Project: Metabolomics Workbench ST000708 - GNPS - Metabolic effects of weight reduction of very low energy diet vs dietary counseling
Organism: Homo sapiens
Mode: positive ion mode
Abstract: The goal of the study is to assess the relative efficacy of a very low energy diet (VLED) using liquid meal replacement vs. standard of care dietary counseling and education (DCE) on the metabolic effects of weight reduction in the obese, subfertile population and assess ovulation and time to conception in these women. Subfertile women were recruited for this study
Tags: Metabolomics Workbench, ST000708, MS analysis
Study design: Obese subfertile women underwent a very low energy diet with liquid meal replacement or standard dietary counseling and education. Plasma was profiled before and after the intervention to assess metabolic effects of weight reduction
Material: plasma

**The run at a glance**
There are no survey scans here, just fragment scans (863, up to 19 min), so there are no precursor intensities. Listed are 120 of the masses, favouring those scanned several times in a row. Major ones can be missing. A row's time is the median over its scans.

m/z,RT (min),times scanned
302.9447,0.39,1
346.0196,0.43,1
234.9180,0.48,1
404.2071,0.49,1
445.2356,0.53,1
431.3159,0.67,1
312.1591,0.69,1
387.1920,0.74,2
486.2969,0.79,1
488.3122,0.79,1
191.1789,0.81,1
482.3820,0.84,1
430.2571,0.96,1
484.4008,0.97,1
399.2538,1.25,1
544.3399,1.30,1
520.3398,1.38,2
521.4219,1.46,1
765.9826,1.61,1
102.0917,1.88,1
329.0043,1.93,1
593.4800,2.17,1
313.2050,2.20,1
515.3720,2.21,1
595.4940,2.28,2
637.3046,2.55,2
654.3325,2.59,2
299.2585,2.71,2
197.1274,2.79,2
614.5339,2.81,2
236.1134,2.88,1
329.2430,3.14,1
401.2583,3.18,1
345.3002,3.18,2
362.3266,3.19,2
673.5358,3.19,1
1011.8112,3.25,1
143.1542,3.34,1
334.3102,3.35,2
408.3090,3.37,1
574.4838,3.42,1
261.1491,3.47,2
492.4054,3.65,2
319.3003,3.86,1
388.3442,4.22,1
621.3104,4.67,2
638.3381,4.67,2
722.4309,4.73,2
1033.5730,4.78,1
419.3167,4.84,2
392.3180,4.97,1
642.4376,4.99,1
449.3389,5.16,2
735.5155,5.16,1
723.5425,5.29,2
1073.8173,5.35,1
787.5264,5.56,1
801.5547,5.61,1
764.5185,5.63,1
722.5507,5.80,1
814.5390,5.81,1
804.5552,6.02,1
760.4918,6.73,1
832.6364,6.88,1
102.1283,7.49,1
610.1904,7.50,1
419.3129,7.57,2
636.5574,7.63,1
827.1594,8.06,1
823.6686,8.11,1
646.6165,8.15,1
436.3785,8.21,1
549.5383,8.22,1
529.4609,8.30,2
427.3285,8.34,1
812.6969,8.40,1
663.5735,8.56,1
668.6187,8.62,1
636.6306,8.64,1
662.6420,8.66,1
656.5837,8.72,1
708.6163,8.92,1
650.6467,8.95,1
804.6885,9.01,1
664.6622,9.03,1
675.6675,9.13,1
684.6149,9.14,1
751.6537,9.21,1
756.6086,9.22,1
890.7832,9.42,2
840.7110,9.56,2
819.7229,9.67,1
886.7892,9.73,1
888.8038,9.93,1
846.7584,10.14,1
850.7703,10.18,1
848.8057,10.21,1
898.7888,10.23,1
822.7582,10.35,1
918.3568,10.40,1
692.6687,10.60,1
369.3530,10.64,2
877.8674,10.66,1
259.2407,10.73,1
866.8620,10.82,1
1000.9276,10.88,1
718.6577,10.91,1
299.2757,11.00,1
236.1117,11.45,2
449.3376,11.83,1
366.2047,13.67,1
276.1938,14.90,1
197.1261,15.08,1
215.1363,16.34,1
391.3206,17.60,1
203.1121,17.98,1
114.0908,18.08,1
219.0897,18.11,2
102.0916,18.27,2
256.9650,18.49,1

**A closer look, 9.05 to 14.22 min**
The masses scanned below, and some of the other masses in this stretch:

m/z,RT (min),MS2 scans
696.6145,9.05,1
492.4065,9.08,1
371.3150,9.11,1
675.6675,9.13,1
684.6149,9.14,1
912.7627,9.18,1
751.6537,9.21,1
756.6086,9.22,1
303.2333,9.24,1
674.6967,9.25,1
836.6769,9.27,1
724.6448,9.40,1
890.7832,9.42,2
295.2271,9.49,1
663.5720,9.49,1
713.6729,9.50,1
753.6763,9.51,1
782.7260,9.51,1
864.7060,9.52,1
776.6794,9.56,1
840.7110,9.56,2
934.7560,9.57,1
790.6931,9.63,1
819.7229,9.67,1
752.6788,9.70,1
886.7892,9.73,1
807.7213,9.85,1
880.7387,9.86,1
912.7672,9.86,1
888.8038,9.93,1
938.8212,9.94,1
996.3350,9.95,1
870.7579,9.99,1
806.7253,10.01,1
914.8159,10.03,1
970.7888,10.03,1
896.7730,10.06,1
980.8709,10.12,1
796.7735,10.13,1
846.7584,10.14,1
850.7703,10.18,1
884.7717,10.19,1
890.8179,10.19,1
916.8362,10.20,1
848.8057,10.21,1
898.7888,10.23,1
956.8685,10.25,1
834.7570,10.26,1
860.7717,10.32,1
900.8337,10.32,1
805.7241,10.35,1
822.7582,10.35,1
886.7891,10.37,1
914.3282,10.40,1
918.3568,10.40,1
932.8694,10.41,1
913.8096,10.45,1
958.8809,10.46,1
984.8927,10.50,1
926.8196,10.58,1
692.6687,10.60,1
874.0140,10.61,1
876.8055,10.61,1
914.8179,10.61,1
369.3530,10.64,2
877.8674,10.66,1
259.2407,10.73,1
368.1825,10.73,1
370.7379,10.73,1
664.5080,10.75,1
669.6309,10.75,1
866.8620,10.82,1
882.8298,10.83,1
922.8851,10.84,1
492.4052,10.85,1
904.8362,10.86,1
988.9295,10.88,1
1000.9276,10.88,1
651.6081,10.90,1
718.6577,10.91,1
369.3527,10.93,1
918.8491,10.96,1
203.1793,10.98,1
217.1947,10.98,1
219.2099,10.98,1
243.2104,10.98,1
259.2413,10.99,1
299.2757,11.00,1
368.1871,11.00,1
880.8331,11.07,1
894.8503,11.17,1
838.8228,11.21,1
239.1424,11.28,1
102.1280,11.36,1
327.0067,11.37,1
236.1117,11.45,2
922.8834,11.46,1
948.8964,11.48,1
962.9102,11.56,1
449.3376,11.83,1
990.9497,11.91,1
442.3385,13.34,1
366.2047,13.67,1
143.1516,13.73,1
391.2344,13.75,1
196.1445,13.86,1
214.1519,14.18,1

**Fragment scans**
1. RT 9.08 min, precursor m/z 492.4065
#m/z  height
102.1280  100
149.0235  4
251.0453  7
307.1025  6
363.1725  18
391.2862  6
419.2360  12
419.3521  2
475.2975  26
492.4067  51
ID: Low-mass fragments fit 102.1280 C6H16N+. Ranked ion formulas (unconfirmed): C30H54NO4+ 0.28. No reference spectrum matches.

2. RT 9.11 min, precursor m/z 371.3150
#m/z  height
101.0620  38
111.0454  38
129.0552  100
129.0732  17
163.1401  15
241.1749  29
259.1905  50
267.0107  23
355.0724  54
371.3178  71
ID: Low-mass fragments fit 129.0552 C6H9O3+. No confident formula. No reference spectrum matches.

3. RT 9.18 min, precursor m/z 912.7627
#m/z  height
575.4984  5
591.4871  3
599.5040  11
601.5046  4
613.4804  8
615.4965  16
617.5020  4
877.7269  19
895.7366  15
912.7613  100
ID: Mass differences fit NH3 to 895.7366, H2O + NH3 to 877.7269. Ion formula probably C57H100NO7+. What was isolated is the M+2 isotope of that ion.

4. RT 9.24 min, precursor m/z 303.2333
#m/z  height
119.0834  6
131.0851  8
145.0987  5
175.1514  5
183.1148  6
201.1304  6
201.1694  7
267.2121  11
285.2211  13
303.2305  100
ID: Mass differences fit 2 H2O to 267.2121. Low-mass fragments fit 131.0851 C10H11+. Ranked ion formulas (unconfirmed): C20H31O2+ 0.85. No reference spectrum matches.

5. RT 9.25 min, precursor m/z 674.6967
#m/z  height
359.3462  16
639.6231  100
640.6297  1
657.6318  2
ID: Reads as inorganic or metal-containing ion.

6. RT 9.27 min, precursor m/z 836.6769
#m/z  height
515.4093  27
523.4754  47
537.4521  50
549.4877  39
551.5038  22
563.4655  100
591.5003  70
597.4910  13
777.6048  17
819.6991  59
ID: Mass differences fit C3H9N to 777.6048. Fragments: 591.5003 C37H67O5+, 563.4655 C35H63O5+, 537.4521 C33H61O5+, 523.4754 C33H63O4+. Ion formula probably C53H90NO6+.

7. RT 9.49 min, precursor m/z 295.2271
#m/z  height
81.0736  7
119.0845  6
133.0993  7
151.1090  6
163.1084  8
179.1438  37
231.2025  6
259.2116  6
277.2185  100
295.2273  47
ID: Tentatively the lipid FA 18:3;O (C18H30O3, [M+H]+).

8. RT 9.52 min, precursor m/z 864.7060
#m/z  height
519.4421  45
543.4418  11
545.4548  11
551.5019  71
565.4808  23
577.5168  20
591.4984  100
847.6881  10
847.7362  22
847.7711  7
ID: Likely formula C55H90O6 ([M+NH4]+, ion C55H94NO6+). This scan alone may not settle the call.

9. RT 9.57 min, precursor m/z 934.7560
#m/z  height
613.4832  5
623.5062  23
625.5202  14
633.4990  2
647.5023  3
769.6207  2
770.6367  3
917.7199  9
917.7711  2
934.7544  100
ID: Likely formula C59H96O7 ([M+NH4]+, ion C59H100NO7+).

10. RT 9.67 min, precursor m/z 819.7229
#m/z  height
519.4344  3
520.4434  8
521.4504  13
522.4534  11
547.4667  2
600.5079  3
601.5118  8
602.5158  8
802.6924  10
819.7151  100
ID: No confident formula. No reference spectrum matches. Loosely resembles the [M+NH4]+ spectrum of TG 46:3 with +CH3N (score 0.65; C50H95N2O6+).

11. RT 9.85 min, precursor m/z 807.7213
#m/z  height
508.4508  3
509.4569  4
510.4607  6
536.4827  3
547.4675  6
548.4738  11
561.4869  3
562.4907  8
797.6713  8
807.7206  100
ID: Assigned ions: 547.4675 C30H63N2O6+, 509.4569 C32H61O4+. Ion formula probably C49H95N2O6+.

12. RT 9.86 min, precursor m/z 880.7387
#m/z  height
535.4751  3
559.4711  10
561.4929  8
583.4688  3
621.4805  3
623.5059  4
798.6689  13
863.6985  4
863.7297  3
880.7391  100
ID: Fragments: 623.5059 C41H67O4+, 559.4711 C36H63O4+. Ion formula probably C56H98NO6+.

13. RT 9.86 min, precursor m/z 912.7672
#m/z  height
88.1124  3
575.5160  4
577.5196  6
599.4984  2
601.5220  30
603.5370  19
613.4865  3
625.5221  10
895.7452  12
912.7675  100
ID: Ion formula probably C57H102NO7+.

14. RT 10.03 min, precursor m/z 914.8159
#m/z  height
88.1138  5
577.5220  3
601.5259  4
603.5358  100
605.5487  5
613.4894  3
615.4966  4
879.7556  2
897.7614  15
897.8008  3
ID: Likely formula C58H104O6 ([M+NH4]+, ion C58H108NO6+). This scan alone may not settle the call.

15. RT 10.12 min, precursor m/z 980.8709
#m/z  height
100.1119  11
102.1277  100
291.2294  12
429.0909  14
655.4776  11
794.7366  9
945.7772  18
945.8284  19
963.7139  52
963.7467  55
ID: Low-mass fragments fit 102.1277 C6H16N+, 100.1119 C6H14N+. No confident formula. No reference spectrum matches.

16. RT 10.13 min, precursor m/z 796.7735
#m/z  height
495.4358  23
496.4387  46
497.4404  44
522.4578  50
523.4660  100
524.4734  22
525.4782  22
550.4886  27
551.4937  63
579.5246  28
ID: Ion formula probably C50H102NO5+. This scan alone may not settle the call.

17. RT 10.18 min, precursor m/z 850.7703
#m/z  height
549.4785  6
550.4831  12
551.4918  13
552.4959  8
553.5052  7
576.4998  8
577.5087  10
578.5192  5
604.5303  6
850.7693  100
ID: No confident formula. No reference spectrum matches. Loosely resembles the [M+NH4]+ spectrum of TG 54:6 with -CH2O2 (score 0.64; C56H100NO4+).

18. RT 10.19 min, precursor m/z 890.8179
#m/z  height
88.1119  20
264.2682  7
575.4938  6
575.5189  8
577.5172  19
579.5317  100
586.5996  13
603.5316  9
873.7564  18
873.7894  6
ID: Ion formula probably C56H108NO6+. This scan alone may not settle the call.

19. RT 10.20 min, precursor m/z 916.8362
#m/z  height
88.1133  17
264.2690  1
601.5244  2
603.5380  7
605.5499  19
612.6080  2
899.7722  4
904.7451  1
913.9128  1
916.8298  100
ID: Ion formula C58H110NO6+; adduct and structure open. This scan alone may not settle the call.

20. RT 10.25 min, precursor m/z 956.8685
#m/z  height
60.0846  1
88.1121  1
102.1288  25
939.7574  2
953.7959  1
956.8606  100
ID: Ion formula probably C61H114NO6+. This scan alone may not settle the call.

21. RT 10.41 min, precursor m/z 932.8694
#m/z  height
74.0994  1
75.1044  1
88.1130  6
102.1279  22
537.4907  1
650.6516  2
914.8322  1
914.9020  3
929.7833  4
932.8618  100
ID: Ion formula probably C59H114NO6+. This scan alone may not settle the call.

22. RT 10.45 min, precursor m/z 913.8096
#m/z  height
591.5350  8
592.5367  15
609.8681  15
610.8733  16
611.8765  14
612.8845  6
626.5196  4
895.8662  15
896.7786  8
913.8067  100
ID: Ion formula probably C58H106NO6+. What was isolated is the M+1 isotope of that ion.

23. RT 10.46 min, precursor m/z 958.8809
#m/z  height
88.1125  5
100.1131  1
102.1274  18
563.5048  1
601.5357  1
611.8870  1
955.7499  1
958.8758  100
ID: Low-mass fragments fit 102.1274 C6H16N+, 88.1125 C5H14N+. No confident formula. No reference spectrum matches.

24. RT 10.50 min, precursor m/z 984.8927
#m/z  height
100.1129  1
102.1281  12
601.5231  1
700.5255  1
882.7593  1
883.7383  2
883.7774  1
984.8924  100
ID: Ion formula probably C63H118NO6+.

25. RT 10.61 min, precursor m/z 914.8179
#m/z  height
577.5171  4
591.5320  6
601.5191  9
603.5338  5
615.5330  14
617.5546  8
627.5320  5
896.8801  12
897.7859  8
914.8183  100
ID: Ion formula C58H108NO6+; adduct and structure open.

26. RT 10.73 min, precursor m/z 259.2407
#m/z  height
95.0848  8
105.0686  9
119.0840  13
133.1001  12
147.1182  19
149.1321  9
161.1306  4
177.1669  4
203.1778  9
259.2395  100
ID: Mass differences fit C4H8 to 203.1778. Low-mass fragments fit 149.1321 C11H17+. No confident formula. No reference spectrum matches.

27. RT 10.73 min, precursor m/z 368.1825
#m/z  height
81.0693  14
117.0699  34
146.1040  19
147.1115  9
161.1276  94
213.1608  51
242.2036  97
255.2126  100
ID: Low-mass fragments fit 117.0699 C9H9+, 81.0693 C6H9+. No confident formula. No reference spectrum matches.

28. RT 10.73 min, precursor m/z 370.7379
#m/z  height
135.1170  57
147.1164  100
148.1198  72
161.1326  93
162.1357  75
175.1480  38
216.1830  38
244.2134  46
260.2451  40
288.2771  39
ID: Low-mass fragments fit 161.1326 C12H17+, 147.1164 C11H15+, 135.1170 C10H15+. No confident formula. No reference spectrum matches.

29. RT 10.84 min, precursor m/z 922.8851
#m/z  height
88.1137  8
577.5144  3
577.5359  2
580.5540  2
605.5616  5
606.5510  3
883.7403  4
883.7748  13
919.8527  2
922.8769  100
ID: Ion formula probably C58H116NO6+. This scan alone may not settle the call.

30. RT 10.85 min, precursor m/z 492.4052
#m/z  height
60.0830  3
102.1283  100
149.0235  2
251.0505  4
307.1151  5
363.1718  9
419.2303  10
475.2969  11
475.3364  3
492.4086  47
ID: Low-mass fragments fit 102.1283 C6H16N+. Ranked ion formulas (unconfirmed): C30H54NO4+ 0.25. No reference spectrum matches.

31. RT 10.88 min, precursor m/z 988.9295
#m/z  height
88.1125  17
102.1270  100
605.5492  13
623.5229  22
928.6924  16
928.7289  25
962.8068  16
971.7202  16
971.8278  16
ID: Ion formula C63H122NO6+; adduct and structure open. This scan alone may not settle the call.

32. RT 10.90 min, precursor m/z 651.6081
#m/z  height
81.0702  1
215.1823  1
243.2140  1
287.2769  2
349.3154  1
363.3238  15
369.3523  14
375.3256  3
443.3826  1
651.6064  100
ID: Low-mass fragments fit 81.0702 C6H9+. No confident formula. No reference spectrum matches.

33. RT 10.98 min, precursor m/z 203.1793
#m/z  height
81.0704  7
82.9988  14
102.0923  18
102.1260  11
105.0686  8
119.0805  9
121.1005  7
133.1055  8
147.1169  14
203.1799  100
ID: Mass differences fit C4H8 to 147.1169. Ion formula C15H23+; adduct and structure open.

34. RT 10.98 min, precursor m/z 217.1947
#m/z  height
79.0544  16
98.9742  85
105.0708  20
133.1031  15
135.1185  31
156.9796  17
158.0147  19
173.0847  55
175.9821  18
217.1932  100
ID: Low-mass fragments fit 105.0708 C8H9+, 79.0544 C6H7+. No confident formula. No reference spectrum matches.

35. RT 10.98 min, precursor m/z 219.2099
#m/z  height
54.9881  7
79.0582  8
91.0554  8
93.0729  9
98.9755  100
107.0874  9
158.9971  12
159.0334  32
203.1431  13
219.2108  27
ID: Ion formula probably C16H27+. The call may need more than this one scan. Some main peaks are unassigned, so the spectrum may be mixed.

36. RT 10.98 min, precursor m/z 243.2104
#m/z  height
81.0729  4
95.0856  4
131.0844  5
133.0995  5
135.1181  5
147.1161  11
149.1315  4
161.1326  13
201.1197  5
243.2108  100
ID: Ion formula probably C18H27+. This scan alone may not settle the call.

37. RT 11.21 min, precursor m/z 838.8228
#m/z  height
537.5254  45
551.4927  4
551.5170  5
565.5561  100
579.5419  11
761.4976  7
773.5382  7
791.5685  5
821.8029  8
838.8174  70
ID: No confident formula. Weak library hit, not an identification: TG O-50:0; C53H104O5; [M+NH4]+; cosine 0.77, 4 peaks.

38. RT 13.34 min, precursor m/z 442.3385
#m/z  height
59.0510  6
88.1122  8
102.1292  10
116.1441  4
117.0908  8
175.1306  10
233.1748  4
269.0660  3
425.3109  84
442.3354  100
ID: Mass differences fit NH3 to 425.3109. Low-mass fragments fit 88.1122 C5H14N+. No confident formula. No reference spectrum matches.

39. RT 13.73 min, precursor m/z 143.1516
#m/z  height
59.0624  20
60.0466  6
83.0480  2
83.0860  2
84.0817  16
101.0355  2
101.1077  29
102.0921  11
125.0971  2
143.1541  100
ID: No confident formula. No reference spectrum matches.

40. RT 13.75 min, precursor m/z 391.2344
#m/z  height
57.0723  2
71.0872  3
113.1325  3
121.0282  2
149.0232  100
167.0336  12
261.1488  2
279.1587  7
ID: Ion formula probably C19H35O8+. The call may need more than this one scan.

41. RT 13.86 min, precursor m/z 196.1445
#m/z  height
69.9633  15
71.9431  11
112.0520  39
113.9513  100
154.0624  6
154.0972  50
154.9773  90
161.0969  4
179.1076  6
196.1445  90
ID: Mass differences fit C3H6 to 154.0972. Low-mass fragments fit 154.0972 C7H12N3O+. No confident formula. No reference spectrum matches.

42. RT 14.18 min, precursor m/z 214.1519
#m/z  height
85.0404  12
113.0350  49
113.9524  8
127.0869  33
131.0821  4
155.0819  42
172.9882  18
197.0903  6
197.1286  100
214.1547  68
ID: No confident formula. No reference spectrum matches.

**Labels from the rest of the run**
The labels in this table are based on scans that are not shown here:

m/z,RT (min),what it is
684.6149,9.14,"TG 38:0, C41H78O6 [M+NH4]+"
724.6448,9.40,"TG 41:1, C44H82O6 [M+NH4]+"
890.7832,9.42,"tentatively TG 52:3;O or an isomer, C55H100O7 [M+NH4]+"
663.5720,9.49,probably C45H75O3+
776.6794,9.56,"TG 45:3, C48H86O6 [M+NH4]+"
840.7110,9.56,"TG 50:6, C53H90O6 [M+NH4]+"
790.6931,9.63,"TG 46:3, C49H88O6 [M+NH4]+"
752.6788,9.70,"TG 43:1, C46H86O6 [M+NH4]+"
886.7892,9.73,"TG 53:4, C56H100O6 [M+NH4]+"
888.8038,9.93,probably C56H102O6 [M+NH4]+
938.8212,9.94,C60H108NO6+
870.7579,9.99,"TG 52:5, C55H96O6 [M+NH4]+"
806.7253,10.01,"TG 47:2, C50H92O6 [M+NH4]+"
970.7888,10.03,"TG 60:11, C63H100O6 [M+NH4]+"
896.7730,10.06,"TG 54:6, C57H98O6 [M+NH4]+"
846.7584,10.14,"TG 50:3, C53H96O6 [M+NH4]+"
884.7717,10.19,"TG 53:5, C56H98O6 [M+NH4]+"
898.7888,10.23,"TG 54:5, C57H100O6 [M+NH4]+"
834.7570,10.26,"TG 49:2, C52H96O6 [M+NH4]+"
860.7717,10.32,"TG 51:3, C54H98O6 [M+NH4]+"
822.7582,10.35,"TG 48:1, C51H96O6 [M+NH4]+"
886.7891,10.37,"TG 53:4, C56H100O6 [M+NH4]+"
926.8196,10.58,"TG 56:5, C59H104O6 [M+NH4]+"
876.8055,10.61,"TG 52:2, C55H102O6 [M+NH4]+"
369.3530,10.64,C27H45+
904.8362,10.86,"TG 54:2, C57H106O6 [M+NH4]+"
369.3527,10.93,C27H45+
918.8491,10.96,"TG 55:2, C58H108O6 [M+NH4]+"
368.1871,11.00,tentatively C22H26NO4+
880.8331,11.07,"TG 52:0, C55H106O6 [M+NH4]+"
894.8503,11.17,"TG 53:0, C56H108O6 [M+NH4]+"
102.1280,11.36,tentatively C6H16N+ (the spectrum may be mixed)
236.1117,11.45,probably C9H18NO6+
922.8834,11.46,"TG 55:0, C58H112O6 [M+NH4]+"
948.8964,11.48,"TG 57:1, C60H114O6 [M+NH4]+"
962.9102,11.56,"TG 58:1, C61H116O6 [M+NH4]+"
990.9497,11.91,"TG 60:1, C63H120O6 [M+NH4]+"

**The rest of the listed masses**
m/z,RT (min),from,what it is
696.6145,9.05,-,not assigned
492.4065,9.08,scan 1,not assigned
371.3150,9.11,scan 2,not assigned
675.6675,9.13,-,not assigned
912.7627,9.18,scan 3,perhaps an isotope peak of C57H100NO7+
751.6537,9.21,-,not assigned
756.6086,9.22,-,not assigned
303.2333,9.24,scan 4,not assigned
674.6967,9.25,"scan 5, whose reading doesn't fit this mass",not assigned
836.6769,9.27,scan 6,tentatively C53H90NO6+
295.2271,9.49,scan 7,"tentatively FA 18:3;O, C18H30O3 [M+H]+"
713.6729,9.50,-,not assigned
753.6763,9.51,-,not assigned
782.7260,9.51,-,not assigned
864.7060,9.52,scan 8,probably C55H90O6 [M+NH4]+
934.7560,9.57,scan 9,probably C59H96O7 [M+NH4]+
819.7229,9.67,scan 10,not assigned
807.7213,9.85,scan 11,tentatively C49H95N2O6+
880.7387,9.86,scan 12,tentatively C56H98NO6+
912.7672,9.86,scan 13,tentatively C57H102NO7+
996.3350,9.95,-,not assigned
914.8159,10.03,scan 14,probably C58H104O6 [M+NH4]+
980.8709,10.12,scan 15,not assigned
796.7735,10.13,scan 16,tentatively C50H102NO5+
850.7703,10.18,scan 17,not assigned
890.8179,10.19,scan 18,tentatively C56H108NO6+
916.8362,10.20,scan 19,probably C58H110NO6+
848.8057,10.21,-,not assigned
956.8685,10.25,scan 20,tentatively C61H114NO6+
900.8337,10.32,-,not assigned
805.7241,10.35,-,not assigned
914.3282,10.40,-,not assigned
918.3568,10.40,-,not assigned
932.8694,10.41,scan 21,tentatively C59H114NO6+
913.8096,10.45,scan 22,perhaps an isotope peak of C58H106NO6+
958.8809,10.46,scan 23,not assigned
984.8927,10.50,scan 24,tentatively C63H118NO6+
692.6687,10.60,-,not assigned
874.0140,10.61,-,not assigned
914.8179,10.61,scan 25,probably C58H108NO6+
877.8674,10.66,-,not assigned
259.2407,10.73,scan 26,not assigned
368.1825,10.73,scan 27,not assigned
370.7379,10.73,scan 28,not assigned
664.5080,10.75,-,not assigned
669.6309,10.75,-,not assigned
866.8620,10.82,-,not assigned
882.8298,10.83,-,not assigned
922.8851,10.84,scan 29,tentatively C58H116NO6+
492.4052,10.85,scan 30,not assigned
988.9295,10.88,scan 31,probably C63H122NO6+
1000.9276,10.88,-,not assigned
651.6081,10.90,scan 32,not assigned
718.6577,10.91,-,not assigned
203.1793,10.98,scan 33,probably C15H23+
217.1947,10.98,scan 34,not assigned
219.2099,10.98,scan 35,tentatively C16H27+ (the spectrum may be mixed)
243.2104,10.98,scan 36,tentatively C18H27+
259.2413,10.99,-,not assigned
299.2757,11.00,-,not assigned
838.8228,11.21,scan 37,not assigned
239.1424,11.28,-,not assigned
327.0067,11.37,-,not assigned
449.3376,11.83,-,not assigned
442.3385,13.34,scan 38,not assigned
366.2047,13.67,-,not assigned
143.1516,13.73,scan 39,not assigned
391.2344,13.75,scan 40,tentatively C19H35O8+
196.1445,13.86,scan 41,not assigned
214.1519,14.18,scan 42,not assigned